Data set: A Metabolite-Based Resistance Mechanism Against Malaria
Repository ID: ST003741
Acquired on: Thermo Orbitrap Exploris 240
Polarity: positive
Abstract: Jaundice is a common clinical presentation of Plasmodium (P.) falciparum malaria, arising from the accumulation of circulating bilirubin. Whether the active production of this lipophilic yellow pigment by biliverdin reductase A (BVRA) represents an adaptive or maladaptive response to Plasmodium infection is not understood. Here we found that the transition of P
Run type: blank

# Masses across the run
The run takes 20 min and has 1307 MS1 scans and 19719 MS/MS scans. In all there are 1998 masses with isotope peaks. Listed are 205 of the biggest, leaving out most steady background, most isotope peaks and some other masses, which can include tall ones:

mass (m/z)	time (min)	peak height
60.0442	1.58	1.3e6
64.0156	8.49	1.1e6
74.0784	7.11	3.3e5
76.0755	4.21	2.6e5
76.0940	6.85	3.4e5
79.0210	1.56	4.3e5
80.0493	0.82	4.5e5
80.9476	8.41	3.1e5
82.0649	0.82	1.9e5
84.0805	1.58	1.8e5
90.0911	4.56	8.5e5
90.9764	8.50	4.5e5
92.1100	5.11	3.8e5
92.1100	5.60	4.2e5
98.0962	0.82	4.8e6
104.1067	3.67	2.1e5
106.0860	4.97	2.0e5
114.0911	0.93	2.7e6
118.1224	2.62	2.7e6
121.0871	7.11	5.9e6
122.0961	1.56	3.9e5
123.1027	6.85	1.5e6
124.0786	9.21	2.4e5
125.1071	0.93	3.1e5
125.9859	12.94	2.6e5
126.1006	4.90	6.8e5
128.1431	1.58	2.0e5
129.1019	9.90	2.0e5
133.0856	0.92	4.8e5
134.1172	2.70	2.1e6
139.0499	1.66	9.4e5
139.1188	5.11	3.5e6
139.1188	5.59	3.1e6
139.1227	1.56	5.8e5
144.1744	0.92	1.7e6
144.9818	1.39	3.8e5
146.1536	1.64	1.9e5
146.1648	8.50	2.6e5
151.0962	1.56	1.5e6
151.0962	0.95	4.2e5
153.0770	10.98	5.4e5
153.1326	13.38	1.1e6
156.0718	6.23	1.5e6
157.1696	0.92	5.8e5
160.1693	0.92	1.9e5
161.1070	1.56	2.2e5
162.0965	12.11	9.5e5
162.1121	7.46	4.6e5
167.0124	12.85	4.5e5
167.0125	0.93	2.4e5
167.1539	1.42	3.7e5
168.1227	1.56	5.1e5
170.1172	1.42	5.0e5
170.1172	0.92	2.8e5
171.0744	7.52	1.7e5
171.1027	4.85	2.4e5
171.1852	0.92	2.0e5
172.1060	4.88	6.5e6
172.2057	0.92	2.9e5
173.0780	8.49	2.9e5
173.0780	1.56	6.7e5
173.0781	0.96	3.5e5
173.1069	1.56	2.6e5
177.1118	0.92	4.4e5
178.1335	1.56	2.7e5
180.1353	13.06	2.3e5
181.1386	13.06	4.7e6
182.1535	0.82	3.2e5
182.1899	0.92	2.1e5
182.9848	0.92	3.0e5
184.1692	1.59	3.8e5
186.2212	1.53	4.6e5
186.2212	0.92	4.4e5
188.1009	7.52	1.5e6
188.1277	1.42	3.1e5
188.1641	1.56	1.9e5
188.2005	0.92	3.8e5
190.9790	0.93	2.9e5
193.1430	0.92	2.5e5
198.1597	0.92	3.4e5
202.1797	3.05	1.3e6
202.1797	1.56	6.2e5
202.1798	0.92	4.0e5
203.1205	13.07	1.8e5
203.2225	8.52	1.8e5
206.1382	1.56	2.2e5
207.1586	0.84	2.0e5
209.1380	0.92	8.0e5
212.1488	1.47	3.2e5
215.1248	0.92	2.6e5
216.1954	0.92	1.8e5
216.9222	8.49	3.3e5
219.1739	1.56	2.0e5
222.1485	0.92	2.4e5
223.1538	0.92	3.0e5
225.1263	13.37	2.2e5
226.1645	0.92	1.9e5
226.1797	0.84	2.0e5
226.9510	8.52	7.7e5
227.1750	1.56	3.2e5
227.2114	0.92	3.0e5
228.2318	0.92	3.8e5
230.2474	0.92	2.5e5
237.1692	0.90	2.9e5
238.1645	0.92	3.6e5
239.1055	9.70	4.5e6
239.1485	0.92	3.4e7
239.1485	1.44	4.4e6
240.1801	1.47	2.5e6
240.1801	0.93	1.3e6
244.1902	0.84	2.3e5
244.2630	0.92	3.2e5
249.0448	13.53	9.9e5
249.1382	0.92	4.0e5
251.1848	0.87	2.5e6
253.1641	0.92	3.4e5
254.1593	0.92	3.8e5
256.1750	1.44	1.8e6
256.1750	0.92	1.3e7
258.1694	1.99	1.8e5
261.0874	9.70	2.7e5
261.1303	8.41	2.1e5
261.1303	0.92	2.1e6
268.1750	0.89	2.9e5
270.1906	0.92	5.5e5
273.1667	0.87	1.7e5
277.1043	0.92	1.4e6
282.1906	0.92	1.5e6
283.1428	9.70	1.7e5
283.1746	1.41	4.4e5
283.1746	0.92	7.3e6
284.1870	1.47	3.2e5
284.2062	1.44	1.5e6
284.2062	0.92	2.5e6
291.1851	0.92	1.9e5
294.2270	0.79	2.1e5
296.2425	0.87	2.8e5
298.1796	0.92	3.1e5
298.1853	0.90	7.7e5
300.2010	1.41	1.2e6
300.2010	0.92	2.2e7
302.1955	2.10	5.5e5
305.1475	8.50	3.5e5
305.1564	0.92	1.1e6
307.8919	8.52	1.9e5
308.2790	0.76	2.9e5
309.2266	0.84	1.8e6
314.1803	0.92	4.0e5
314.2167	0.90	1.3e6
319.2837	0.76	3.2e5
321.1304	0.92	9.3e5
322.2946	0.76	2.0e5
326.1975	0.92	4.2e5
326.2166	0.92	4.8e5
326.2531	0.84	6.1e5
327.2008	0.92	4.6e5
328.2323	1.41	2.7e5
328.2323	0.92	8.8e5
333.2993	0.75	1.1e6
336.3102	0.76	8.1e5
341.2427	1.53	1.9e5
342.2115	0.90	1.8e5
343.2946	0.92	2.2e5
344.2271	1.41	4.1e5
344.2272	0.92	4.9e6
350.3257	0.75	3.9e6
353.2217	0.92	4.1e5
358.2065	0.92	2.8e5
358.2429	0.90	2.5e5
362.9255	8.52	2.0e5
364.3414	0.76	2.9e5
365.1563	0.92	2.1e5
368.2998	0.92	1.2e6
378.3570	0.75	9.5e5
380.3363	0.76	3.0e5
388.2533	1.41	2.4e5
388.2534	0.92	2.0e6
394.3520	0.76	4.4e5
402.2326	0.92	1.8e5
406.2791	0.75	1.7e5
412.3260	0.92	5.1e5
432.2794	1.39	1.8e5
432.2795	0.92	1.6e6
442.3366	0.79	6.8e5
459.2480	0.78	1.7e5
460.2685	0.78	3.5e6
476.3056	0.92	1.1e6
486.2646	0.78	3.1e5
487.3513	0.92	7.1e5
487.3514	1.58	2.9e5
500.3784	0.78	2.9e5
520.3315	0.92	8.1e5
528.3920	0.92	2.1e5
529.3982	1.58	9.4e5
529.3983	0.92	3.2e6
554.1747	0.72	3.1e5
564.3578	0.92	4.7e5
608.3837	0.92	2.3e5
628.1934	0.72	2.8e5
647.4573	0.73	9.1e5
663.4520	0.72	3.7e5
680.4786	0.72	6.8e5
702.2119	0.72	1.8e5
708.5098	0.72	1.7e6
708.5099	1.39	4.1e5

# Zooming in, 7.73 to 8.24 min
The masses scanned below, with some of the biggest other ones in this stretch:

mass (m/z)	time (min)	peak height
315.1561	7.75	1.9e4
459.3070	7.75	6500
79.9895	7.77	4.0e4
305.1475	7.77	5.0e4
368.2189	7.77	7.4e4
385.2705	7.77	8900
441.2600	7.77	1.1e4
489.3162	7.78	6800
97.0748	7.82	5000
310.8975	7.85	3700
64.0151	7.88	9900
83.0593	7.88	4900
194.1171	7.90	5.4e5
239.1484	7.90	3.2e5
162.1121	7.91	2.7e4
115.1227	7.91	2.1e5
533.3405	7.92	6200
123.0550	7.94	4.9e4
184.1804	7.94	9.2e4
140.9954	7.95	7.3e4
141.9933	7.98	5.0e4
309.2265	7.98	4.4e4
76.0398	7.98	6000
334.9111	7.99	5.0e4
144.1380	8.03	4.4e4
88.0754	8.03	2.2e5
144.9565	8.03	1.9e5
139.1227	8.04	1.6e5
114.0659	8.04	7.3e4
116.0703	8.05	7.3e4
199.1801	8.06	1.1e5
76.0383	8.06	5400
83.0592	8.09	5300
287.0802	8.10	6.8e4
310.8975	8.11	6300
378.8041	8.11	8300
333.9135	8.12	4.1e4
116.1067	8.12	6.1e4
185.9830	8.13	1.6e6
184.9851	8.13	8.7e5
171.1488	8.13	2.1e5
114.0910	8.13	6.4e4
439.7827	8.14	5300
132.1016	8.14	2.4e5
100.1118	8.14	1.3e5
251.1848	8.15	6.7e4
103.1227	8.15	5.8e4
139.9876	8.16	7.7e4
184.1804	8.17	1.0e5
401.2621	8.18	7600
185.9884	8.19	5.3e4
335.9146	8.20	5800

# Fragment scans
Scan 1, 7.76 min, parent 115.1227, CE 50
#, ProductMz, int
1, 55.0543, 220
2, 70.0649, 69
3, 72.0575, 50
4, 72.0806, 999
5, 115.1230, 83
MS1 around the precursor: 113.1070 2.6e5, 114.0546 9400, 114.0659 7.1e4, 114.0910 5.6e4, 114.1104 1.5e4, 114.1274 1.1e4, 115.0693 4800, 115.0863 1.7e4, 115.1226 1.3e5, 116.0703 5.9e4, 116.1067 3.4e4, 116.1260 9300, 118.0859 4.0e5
Likely formula C6H14N2 ([M+H]+, ion C6H15N2+). (p = 0.74).
Peak assignments: 55.0543 C4H7+ (C2H8N2 lost) | 70.0649 C4H8N+ (C2H7N lost) | 72.0806 C4H10N+ (C2H5N lost) | 115.1230 precursor
Chance of each structure for C6H14N2 [M+H]+: 2,4,5-trimethylimidazolidine, CC1NC(C)C(C)N1 0.05 | 2-methyl-1,3-diazepane, CC1NCCCCN1 0.04 | N'-ethenylbutane-1,4-diamine, C=CNCCCCN 0.04 | 2-(aziridin-1-yl)-2-methylpropan-1-amine, CC(C)(CN)N1CC1 0.03 | something else 0.84

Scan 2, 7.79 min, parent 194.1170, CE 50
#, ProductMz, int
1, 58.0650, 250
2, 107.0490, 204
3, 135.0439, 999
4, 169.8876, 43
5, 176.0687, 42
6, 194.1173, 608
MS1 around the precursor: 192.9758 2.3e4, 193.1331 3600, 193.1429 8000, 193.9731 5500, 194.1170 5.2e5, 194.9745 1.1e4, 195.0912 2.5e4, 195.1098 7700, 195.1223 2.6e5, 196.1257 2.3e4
Losses from the precursor: C3H9N to 135.0439.

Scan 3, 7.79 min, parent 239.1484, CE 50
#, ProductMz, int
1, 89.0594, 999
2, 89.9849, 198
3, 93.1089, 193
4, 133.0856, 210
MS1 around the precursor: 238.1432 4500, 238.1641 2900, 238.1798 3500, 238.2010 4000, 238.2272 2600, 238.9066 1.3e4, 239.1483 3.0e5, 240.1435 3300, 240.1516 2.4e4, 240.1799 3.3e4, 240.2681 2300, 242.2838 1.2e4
Likely formula C10H22O6 ([M+H]+, ion C10H23O6+). (p = 0.88).
Peak assignments: 89.0594 C4H9O2+ | 133.0856 C6H13O3+
Chance of each structure for C10H22O6 [M+H]+: pentaethylene glycol, OCCOCCOCCOCCOCCO 0.37 | something else 0.63

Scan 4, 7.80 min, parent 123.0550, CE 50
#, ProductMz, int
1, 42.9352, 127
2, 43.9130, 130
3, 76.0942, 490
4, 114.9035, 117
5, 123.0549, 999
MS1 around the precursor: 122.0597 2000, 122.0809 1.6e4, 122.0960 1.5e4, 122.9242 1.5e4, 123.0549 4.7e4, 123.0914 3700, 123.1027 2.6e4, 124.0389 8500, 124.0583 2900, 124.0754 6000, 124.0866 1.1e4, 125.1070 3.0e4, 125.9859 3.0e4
Composition C6H7N2O+; not identified further. This scan alone may not settle the call.

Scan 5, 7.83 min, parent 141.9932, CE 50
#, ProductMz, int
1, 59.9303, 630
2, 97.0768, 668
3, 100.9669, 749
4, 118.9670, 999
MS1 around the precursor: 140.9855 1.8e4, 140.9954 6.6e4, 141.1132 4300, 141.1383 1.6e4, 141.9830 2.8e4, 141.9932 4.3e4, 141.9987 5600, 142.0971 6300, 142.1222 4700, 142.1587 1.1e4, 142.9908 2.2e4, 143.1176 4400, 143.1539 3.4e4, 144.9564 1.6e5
Reads as inorganic or metal-containing ion. (p = 0.65) The spectrum may be mixed.

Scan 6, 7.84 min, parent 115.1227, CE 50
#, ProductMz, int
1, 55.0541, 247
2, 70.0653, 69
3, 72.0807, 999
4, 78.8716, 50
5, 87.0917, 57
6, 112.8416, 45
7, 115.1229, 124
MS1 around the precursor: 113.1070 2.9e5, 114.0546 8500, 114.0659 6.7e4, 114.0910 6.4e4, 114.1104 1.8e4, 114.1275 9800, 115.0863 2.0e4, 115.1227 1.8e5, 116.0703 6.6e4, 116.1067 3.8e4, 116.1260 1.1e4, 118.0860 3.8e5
Likely formula C6H14N2 ([M+H]+, ion C6H15N2+). (p = 0.74).
Peak assignments: 55.0541 C4H7+ (C2H8N2 lost) | 70.0653 C4H8N+ (C2H7N lost) | 72.0807 C4H10N+ (C2H5N lost) | 87.0917 C4H11N2+ (C2H4 lost) | 115.1229 precursor
Chance of each structure for C6H14N2 [M+H]+: 2,4,5-trimethylimidazolidine, CC1NC(C)C(C)N1 0.05 | 2-methyl-1,3-diazepane, CC1NCCCCN1 0.04 | N'-ethenylbutane-1,4-diamine, C=CNCCCCN 0.04 | 2-(aziridin-1-yl)-2-methylpropan-1-amine, CC(C)(CN)N1CC1 0.03 | something else 0.84

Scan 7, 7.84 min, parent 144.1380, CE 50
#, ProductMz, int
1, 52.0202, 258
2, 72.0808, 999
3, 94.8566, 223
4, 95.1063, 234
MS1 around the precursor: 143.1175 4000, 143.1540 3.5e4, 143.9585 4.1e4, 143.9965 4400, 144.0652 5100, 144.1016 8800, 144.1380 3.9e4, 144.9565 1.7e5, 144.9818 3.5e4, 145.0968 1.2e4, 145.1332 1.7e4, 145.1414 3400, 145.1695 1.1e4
Composition C8H18NO+; not identified further. (p = 0.99).
Peak assignments: 72.0808 C4H10N+ (C4H8O lost)

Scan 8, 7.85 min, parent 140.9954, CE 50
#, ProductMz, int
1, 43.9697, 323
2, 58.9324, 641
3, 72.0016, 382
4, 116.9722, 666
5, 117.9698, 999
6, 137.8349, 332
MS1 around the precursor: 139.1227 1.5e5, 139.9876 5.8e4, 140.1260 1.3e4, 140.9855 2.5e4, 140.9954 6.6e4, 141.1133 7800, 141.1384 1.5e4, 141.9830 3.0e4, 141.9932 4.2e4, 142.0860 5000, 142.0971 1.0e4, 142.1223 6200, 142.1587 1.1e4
Reads as inorganic or metal-containing ion. This scan alone may not settle the call. (p = 0.78)

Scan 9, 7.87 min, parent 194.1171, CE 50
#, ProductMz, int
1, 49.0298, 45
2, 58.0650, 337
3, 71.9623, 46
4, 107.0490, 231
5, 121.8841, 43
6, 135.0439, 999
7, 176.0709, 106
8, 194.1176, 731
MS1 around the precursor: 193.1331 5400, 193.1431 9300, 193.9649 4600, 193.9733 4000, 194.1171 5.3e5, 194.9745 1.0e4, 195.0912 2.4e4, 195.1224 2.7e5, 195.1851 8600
Losses from the precursor: C3H9N to 135.0439.

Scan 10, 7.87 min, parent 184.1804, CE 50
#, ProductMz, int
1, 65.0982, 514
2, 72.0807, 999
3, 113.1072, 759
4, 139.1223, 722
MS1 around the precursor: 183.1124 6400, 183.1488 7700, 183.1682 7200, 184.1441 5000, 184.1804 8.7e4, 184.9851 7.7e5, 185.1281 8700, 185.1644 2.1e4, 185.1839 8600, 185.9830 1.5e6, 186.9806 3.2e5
Likely formula C10H21N3 ([M+H]+, ion C10H22N3+). (p = 0.83).
Peak assignments: 72.0807 C4H10N+ | 113.1072 C6H13N2+ (C4H9N lost) | 139.1223 C8H15N2+ (C2H7N lost)

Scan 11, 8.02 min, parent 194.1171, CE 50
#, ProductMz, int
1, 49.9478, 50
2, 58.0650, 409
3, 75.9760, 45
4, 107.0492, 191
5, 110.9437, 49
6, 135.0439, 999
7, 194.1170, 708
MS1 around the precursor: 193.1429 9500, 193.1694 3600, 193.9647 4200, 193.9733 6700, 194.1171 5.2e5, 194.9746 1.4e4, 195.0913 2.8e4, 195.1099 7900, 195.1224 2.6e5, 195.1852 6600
Losses from the precursor: C3H9N to 135.0439.

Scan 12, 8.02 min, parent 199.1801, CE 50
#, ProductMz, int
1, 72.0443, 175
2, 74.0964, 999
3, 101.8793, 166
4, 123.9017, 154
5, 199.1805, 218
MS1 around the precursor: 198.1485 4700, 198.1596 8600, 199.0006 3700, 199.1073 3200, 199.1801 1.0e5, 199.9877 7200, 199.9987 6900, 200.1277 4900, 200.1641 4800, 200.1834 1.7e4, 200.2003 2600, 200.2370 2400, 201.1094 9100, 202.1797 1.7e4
Likely formula C11H22N2O ([M+H]+, ion C11H23N2O+). (p = 0.74).
Peak assignments: 72.0443 C3H6NO+ | 74.0964 C4H12N+ | 199.1805 precursor

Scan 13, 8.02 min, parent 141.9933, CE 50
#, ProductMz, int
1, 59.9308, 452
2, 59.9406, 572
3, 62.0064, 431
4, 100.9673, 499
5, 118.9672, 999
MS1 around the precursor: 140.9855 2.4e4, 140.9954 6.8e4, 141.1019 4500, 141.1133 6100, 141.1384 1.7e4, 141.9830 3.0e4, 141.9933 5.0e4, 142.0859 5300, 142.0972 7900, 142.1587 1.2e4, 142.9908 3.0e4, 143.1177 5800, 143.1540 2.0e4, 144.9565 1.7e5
Reads as inorganic or metal-containing ion. (p = 0.80) The spectrum may be mixed.

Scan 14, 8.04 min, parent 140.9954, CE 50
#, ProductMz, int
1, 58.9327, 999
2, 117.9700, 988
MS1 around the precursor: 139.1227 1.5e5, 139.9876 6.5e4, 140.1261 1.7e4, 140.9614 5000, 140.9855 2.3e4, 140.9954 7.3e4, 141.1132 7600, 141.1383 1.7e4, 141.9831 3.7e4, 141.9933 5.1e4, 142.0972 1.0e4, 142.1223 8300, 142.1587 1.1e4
Reads as inorganic or metal-containing ion. This scan alone may not settle the call. (p = 0.78)

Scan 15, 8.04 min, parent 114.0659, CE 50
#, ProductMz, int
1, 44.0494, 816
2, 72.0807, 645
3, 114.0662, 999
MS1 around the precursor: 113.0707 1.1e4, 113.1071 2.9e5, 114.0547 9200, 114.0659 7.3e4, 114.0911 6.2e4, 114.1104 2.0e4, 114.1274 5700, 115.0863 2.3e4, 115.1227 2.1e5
Likely formula C4H7N3O ([M+H]+, ion C4H8N3O+). This scan alone may not settle the call. (p = 0.79) The spectrum may be mixed.
Peak assignments: 44.0494 C2H6N+ (C2H2N2O lost) | 114.0662 precursor
Chance of each structure for C4H7N3O [M+H]+: Creatinine, CN1CC(=O)NC1=N 0.31 | something else 0.69

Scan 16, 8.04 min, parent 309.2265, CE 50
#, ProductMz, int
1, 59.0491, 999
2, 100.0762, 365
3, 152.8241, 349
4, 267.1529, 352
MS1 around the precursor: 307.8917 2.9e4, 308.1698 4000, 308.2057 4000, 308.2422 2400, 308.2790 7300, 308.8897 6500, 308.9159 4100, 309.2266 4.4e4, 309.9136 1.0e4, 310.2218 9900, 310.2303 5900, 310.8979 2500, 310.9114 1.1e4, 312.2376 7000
Ion formula probably C15H33O6+. Some main peaks are unassigned, so the spectrum may be mixed.

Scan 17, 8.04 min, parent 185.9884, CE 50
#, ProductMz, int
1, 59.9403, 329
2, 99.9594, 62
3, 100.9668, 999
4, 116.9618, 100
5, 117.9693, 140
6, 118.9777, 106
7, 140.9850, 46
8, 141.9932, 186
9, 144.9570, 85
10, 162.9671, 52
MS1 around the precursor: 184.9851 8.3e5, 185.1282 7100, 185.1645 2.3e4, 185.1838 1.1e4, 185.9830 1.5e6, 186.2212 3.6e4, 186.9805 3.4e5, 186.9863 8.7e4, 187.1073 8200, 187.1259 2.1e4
Reads as inorganic or metal-containing ion. (p = 0.80) The spectrum may be mixed.

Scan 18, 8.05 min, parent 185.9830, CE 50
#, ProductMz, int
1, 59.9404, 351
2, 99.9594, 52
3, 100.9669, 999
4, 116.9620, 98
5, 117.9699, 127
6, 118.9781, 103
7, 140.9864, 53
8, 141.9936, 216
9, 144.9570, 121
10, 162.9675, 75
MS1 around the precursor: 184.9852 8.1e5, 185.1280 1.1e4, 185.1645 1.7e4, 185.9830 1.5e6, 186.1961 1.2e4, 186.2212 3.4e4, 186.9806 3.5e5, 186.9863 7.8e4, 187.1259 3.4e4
Reads as inorganic or metal-containing ion. (p = 0.80)

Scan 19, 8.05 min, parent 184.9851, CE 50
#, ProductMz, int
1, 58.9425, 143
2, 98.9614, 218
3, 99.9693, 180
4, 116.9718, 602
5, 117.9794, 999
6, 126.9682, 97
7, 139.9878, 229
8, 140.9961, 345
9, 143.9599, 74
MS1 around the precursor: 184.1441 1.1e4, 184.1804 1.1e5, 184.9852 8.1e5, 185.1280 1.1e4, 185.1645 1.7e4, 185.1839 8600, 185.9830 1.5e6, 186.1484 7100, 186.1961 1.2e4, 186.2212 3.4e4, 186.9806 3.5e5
Reads as inorganic or metal-containing ion. (p = 0.80)

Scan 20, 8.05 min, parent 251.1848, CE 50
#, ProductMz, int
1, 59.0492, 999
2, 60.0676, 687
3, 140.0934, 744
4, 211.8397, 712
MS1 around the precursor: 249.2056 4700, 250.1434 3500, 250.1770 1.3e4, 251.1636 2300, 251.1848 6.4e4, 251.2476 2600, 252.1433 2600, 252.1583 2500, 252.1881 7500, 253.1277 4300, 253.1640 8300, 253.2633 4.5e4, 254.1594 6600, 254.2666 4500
Ion formula probably C12H27O5+. Some main peaks are unassigned, so the spectrum may be mixed.

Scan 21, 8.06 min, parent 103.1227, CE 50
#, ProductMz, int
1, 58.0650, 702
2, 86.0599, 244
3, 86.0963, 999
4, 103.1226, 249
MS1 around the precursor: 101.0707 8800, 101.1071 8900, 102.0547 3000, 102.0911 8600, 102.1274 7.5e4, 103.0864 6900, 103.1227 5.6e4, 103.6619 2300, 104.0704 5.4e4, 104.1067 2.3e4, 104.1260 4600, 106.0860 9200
Likely formula C5H14N2 ([M+H]+, ion C5H15N2+). (p = 0.79). Class: Organonitrogen compounds.
Peak assignments: 58.0650 C3H8N+ (C2H7N lost) | 86.0963 C5H12N+ (NH3 lost) | 103.1226 precursor
Chance of each structure for C5H14N2 [M+H]+: Dimethylaminopropylamine, CN(C)CCCN 0.25 | 2-methylbutane-1,1-diamine, CCC(C)C(N)N 0.11 | N-Isopropylethylenediamine, CC(C)NCCN 0.08 | something else 0.56

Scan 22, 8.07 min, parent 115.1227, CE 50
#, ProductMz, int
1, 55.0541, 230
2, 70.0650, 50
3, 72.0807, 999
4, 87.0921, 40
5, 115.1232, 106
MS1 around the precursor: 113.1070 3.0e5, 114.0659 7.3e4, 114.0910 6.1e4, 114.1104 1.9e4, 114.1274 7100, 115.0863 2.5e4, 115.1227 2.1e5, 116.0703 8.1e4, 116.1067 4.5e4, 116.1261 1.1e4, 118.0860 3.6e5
Likely formula C6H14N2 ([M+H]+, ion C6H15N2+). (p = 0.74).
Peak assignments: 55.0541 C4H7+ (C2H8N2 lost) | 70.0650 C4H8N+ (C2H7N lost) | 72.0807 C4H10N+ (C2H5N lost) | 87.0921 C4H11N2+ (C2H4 lost) | 115.1232 precursor
Chance of each structure for C6H14N2 [M+H]+: 2,4,5-trimethylimidazolidine, CC1NC(C)C(C)N1 0.05 | 2-methyl-1,3-diazepane, CC1NCCCCN1 0.04 | N'-ethenylbutane-1,4-diamine, C=CNCCCCN 0.04 | 2-(aziridin-1-yl)-2-methylpropan-1-amine, CC(C)(CN)N1CC1 0.03 | something else 0.84

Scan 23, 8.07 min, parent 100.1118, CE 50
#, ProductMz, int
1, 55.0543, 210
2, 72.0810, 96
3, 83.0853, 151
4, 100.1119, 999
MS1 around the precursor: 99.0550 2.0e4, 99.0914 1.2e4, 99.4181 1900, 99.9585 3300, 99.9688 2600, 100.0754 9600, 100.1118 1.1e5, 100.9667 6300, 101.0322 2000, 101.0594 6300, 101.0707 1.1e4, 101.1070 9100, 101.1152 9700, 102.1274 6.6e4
Likely formula C6H13N ([M+H]+, ion C6H14N+). (p = 0.88). Class: Organonitrogen compounds.
Peak assignments: 55.0543 C4H7+ (C2H7N lost) | 72.0810 C4H10N+ (C2H4 lost) | 83.0853 C6H11+ (NH3 lost) | 100.1119 precursor
Chance of each structure for C6H13N [M+H]+: Cyclohexylamine, NC1CCCCC1 0.12 | 2,2,3,3-tetramethylaziridine, CC1(C)NC1(C)C 0.04 | something else 0.84

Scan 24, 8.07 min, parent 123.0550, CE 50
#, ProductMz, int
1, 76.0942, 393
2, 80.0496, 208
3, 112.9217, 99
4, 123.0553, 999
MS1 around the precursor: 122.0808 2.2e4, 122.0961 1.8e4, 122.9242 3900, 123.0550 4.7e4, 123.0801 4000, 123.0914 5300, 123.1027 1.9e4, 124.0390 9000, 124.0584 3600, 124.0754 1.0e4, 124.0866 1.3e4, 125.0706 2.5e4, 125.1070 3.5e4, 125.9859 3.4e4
Composition C6H7N2O+; not identified further. This scan alone may not settle the call.

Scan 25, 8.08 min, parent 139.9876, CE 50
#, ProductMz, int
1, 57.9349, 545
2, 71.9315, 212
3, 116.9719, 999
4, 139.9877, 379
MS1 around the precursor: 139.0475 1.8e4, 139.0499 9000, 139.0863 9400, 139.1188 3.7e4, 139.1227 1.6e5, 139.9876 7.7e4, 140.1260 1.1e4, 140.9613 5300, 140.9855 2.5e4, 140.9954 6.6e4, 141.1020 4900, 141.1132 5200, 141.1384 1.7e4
Reads as inorganic or metal-containing ion. This scan alone may not settle the call. (p = 0.78)

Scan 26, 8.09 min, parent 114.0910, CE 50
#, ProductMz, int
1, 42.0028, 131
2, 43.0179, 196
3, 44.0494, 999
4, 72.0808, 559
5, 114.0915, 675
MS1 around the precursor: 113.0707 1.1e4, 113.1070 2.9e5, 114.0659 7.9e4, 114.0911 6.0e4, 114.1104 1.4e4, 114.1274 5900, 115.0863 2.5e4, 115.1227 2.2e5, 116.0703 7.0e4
Ion formula probably C6H12NO+. (p = 0.69) The spectrum may be mixed.
Peak assignments: 43.0179 C2H3O+ (C4H9N lost) | 44.0494 C2H6N+ (C4H6O lost) | 72.0808 C4H10N+ (C2H2O lost) | 114.0915 precursor

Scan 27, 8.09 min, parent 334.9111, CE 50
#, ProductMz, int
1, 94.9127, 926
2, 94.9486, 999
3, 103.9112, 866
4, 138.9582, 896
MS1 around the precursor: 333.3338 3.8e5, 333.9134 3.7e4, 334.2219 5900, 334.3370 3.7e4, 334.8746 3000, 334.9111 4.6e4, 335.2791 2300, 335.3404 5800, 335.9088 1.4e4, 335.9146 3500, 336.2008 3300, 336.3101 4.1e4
Reads as inorganic or metal-containing ion. (p = 0.65)

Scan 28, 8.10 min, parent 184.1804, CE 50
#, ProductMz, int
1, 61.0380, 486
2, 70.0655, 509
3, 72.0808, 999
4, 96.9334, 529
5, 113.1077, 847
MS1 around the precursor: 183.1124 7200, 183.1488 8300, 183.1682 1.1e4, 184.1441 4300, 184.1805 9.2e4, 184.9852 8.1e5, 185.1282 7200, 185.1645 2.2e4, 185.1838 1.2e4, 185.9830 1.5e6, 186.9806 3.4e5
Ion formula probably C10H22N3+. (p = 0.89).
Peak assignments: 70.0655 C4H8N+ | 72.0808 C4H10N+ | 113.1077 C6H13N2+ (C4H9N lost)
Chance of each structure for C10H21N3 [M+H]+: 2-(4-but-3-enylpiperazin-1-yl)ethanamine, C=CCCN1CCN(CCN)CC1 0.09 | N'-(3,4,5,6-tetrahydro-2H-azepin-7-yl)butane-1,4-diamine, NCCCCNC1=NCCCCC1 0.04 | something else 0.87

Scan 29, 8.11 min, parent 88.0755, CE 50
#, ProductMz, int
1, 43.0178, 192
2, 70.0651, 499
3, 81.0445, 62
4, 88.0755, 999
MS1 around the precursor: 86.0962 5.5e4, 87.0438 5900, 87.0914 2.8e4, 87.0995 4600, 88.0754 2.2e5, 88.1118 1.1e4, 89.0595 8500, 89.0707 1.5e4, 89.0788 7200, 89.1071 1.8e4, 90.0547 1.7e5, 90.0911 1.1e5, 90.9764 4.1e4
Likely formula C4H9NO ([M+H]+, ion C4H10NO+). (p = 0.79).
Peak assignments: 43.0178 C2H3O+ (C2H7N lost) | 70.0651 C4H8N+ (H2O lost) | 88.0755 precursor
Chance of each structure for C4H9NO [M+H]+: 2-(1-Aziridinyl)ethanol, OCCN1CC1 0.16 | something else 0.84

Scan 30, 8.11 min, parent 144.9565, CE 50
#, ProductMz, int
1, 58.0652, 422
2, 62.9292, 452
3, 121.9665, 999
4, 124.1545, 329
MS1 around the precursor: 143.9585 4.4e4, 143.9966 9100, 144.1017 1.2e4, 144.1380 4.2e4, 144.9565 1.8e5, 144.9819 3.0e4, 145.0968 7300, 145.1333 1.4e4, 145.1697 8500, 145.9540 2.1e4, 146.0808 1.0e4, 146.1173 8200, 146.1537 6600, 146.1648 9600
Reads as inorganic or metal-containing ion. This scan alone may not settle the call. (p = 0.78)

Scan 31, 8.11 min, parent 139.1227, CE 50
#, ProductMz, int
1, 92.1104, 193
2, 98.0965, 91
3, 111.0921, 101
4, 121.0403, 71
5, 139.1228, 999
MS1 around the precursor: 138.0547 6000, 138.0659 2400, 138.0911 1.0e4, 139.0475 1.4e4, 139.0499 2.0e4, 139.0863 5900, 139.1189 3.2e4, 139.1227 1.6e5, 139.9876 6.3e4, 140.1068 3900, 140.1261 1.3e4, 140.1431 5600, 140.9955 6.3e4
Composition C8H15N2+; not identified further.

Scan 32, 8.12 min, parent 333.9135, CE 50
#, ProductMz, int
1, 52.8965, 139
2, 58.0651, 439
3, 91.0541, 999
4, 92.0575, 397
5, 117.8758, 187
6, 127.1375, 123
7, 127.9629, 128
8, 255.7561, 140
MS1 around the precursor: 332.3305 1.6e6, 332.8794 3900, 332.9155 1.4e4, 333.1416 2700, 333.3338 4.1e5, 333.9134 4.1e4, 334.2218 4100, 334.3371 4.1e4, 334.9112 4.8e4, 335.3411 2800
Unknown. The spectrum may be mixed.

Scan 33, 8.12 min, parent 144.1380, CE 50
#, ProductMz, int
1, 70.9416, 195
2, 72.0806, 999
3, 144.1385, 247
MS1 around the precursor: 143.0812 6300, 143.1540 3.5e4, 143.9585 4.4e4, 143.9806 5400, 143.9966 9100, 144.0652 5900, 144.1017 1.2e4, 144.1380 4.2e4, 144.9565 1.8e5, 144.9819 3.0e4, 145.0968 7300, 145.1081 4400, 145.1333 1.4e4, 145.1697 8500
Composition C8H18NO+; not identified further. This scan alone may not settle the call. (p = 0.97) The spectrum may be mixed.
Peak assignments: 72.0806 C4H10N+ (C4H8O lost) | 144.1385 precursor

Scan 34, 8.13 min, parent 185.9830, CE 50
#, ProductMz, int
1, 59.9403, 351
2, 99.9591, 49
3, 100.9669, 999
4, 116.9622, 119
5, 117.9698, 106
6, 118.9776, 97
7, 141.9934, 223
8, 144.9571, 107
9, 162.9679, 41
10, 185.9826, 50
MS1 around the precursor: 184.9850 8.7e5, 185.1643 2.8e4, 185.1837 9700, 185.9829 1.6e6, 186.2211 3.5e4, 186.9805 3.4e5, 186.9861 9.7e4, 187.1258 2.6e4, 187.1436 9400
Reads as inorganic or metal-containing ion. (p = 0.80)

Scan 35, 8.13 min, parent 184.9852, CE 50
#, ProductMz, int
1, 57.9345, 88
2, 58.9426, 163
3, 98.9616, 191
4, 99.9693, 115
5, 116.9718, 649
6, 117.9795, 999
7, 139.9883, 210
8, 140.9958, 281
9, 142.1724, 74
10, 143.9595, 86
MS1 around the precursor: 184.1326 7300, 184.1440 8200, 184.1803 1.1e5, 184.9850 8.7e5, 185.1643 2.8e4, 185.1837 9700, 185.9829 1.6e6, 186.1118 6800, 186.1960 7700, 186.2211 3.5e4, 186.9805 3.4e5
Reads as inorganic or metal-containing ion. (p = 0.80)

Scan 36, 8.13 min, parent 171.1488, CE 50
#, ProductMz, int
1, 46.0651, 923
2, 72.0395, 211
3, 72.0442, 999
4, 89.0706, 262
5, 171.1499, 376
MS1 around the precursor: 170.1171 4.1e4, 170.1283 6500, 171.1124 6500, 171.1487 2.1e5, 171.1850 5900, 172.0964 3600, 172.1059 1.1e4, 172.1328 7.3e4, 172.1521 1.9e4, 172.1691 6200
Likely formula C9H18N2O ([M+H]+, ion C9H19N2O+). (p = 0.74). Class: Organic carbonic acids and derivatives.
Peak assignments: 46.0651 C2H8N+ | 72.0442 C3H6NO+ (C6H13N lost) | 89.0706 C3H9N2O+ (C6H10 lost) | 171.1499 precursor

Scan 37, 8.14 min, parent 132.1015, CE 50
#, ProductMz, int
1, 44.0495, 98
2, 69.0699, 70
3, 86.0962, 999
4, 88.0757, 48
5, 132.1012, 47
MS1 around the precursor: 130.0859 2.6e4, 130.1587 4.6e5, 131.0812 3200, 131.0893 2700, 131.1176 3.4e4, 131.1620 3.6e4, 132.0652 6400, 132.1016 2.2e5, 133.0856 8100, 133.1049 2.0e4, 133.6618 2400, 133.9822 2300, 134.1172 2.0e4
[M+H]+ of C6H13NO2; probably Leucine, CC(C)CC(N)C(=O)O or a near isomer. (p = 0.82). Class: Carboxylic acids and derivatives.
Peak assignments: 44.0495 C2H6N+ (C4H8O2 lost) | 69.0699 C5H9+ (CH5NO2 lost) | 86.0962 C5H12N+ (CH2O2 lost) | 88.0757 C4H10NO+ (C2H4O lost) | 132.1012 precursor

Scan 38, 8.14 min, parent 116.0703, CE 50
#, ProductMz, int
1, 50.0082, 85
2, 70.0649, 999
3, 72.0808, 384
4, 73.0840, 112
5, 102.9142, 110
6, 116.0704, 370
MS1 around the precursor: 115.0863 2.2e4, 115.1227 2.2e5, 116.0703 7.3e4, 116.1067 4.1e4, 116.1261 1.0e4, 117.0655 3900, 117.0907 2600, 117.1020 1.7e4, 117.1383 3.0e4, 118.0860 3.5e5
Proline, O=C(O)C1CCCN1; C5H9NO2, [M+H]+. No standard was run. (p = 0.94). Class: Carboxylic acids and derivatives.
Peak assignments: 70.0649 C4H8N+ pyrrolinium (proline/pyrrolidine immonium) | 72.0808 C4H10N+ (CO2 lost) | 116.0704 precursor
Chance of each structure for C5H9NO2 [M+H]+: Proline, O=C(O)C1CCCN1 0.94 | something else 0.06

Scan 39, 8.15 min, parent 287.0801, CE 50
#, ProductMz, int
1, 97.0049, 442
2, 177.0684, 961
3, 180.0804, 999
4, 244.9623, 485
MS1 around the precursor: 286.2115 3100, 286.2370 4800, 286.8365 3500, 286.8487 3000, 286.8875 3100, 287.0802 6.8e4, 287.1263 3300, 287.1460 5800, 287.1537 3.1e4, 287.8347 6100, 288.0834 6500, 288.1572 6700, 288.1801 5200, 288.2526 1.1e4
Ion formula probably C9H21O6P2+. This scan alone may not settle the call. Some main peaks are unassigned, so the spectrum may be mixed.

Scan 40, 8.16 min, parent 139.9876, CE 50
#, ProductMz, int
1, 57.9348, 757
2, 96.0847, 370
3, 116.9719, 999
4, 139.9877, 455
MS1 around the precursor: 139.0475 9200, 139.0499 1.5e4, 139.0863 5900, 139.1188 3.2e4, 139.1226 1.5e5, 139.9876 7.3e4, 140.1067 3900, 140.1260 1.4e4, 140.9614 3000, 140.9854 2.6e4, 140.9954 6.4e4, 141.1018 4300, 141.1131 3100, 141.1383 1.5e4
Reads as inorganic or metal-containing ion. This scan alone may not settle the call. (p = 0.78)

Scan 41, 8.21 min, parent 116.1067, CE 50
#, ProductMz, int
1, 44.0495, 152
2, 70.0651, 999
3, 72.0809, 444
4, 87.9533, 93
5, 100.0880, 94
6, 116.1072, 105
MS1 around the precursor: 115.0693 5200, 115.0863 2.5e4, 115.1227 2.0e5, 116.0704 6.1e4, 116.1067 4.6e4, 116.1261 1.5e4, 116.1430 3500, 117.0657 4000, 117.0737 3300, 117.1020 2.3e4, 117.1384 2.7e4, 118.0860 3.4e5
Composition C6H14NO+; not identified further. (p = 1.00).
Peak assignments: 44.0495 C2H6N+ (C4H8O lost) | 70.0651 C4H8N+ (C2H6O lost) | 72.0809 C4H10N+ (C2H4O lost) | 116.1072 precursor

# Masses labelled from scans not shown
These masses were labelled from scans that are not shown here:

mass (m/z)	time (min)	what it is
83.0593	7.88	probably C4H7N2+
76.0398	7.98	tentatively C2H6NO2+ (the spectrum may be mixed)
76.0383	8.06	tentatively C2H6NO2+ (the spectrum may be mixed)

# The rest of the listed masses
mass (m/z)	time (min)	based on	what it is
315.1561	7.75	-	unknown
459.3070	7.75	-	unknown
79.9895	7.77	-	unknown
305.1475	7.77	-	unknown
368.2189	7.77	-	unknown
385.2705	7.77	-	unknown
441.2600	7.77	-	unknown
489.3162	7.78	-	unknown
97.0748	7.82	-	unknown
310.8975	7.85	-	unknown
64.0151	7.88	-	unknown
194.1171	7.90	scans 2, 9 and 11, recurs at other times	unknown (perhaps background, or a peak's tail)
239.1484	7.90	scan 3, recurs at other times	probably C10H22O6 [M+H]+ (perhaps background, or a peak's tail)
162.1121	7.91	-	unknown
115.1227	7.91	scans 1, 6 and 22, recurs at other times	probably C6H14N2 [M+H]+ (perhaps background, or a peak's tail)
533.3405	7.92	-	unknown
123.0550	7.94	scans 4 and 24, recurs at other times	probably C6H7N2O+ (perhaps background, or a peak's tail)
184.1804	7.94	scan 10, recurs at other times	probably C10H21N3 [M+H]+ (perhaps background, or a peak's tail)
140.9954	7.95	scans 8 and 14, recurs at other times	probably an inorganic or metal-containing ion (perhaps background, or a peak's tail)
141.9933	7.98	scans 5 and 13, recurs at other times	probably an inorganic or metal-containing ion (perhaps background, or a peak's tail)
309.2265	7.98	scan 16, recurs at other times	tentatively C15H33O6+ (the spectrum may be mixed) (perhaps background, or a peak's tail)
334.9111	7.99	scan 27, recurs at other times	probably an inorganic or metal-containing ion (perhaps background, or a peak's tail)
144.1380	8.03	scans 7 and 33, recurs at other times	C8H18NO+ (perhaps background, or a peak's tail)
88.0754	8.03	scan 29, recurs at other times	probably C4H9NO [M+H]+ (perhaps background, or a peak's tail)
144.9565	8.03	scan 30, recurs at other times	probably an inorganic or metal-containing ion (perhaps background, or a peak's tail)
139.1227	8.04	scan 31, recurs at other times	probably C8H15N2+ (perhaps background, or a peak's tail)
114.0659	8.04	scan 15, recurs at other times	probably C4H7N3O [M+H]+ (the spectrum may be mixed) (perhaps background, or a peak's tail)
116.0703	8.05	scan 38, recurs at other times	Proline, C5H9NO2 [M+H]+ (perhaps background, or a peak's tail)
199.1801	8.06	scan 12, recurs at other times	probably C11H22N2O [M+H]+ (perhaps background, or a peak's tail)
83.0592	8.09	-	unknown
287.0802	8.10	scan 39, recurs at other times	tentatively C9H21O6P2+ (the spectrum may be mixed) (perhaps background, or a peak's tail)
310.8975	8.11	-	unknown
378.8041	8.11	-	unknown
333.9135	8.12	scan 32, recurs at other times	unknown (perhaps background, or a peak's tail)
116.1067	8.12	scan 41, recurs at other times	C6H14NO+ (perhaps background, or a peak's tail)
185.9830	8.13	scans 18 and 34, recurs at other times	probably an inorganic or metal-containing ion (perhaps background, or a peak's tail)
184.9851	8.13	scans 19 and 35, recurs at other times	probably an inorganic or metal-containing ion (perhaps background, or a peak's tail)
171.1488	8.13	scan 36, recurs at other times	probably C9H18N2O [M+H]+ (perhaps background, or a peak's tail)
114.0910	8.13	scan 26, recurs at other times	tentatively C6H12NO+ (the spectrum may be mixed) (perhaps background, or a peak's tail)
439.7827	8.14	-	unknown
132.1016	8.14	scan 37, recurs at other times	likely Leucine or an isomer, C6H13NO2 [M+H]+ (perhaps background, or a peak's tail)
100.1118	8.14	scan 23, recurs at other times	probably C6H13N [M+H]+ (perhaps background, or a peak's tail)
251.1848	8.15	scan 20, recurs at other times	tentatively C12H27O5+ (the spectrum may be mixed) (perhaps background, or a peak's tail)
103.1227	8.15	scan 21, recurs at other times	probably C5H14N2 [M+H]+ (perhaps background, or a peak's tail)
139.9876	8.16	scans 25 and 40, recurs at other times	probably an inorganic or metal-containing ion (perhaps background, or a peak's tail)
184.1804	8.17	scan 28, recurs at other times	tentatively C10H22N3+ (perhaps background, or a peak's tail)
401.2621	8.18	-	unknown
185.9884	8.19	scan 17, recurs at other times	probably an inorganic or metal-containing ion (perhaps background, or a peak's tail)
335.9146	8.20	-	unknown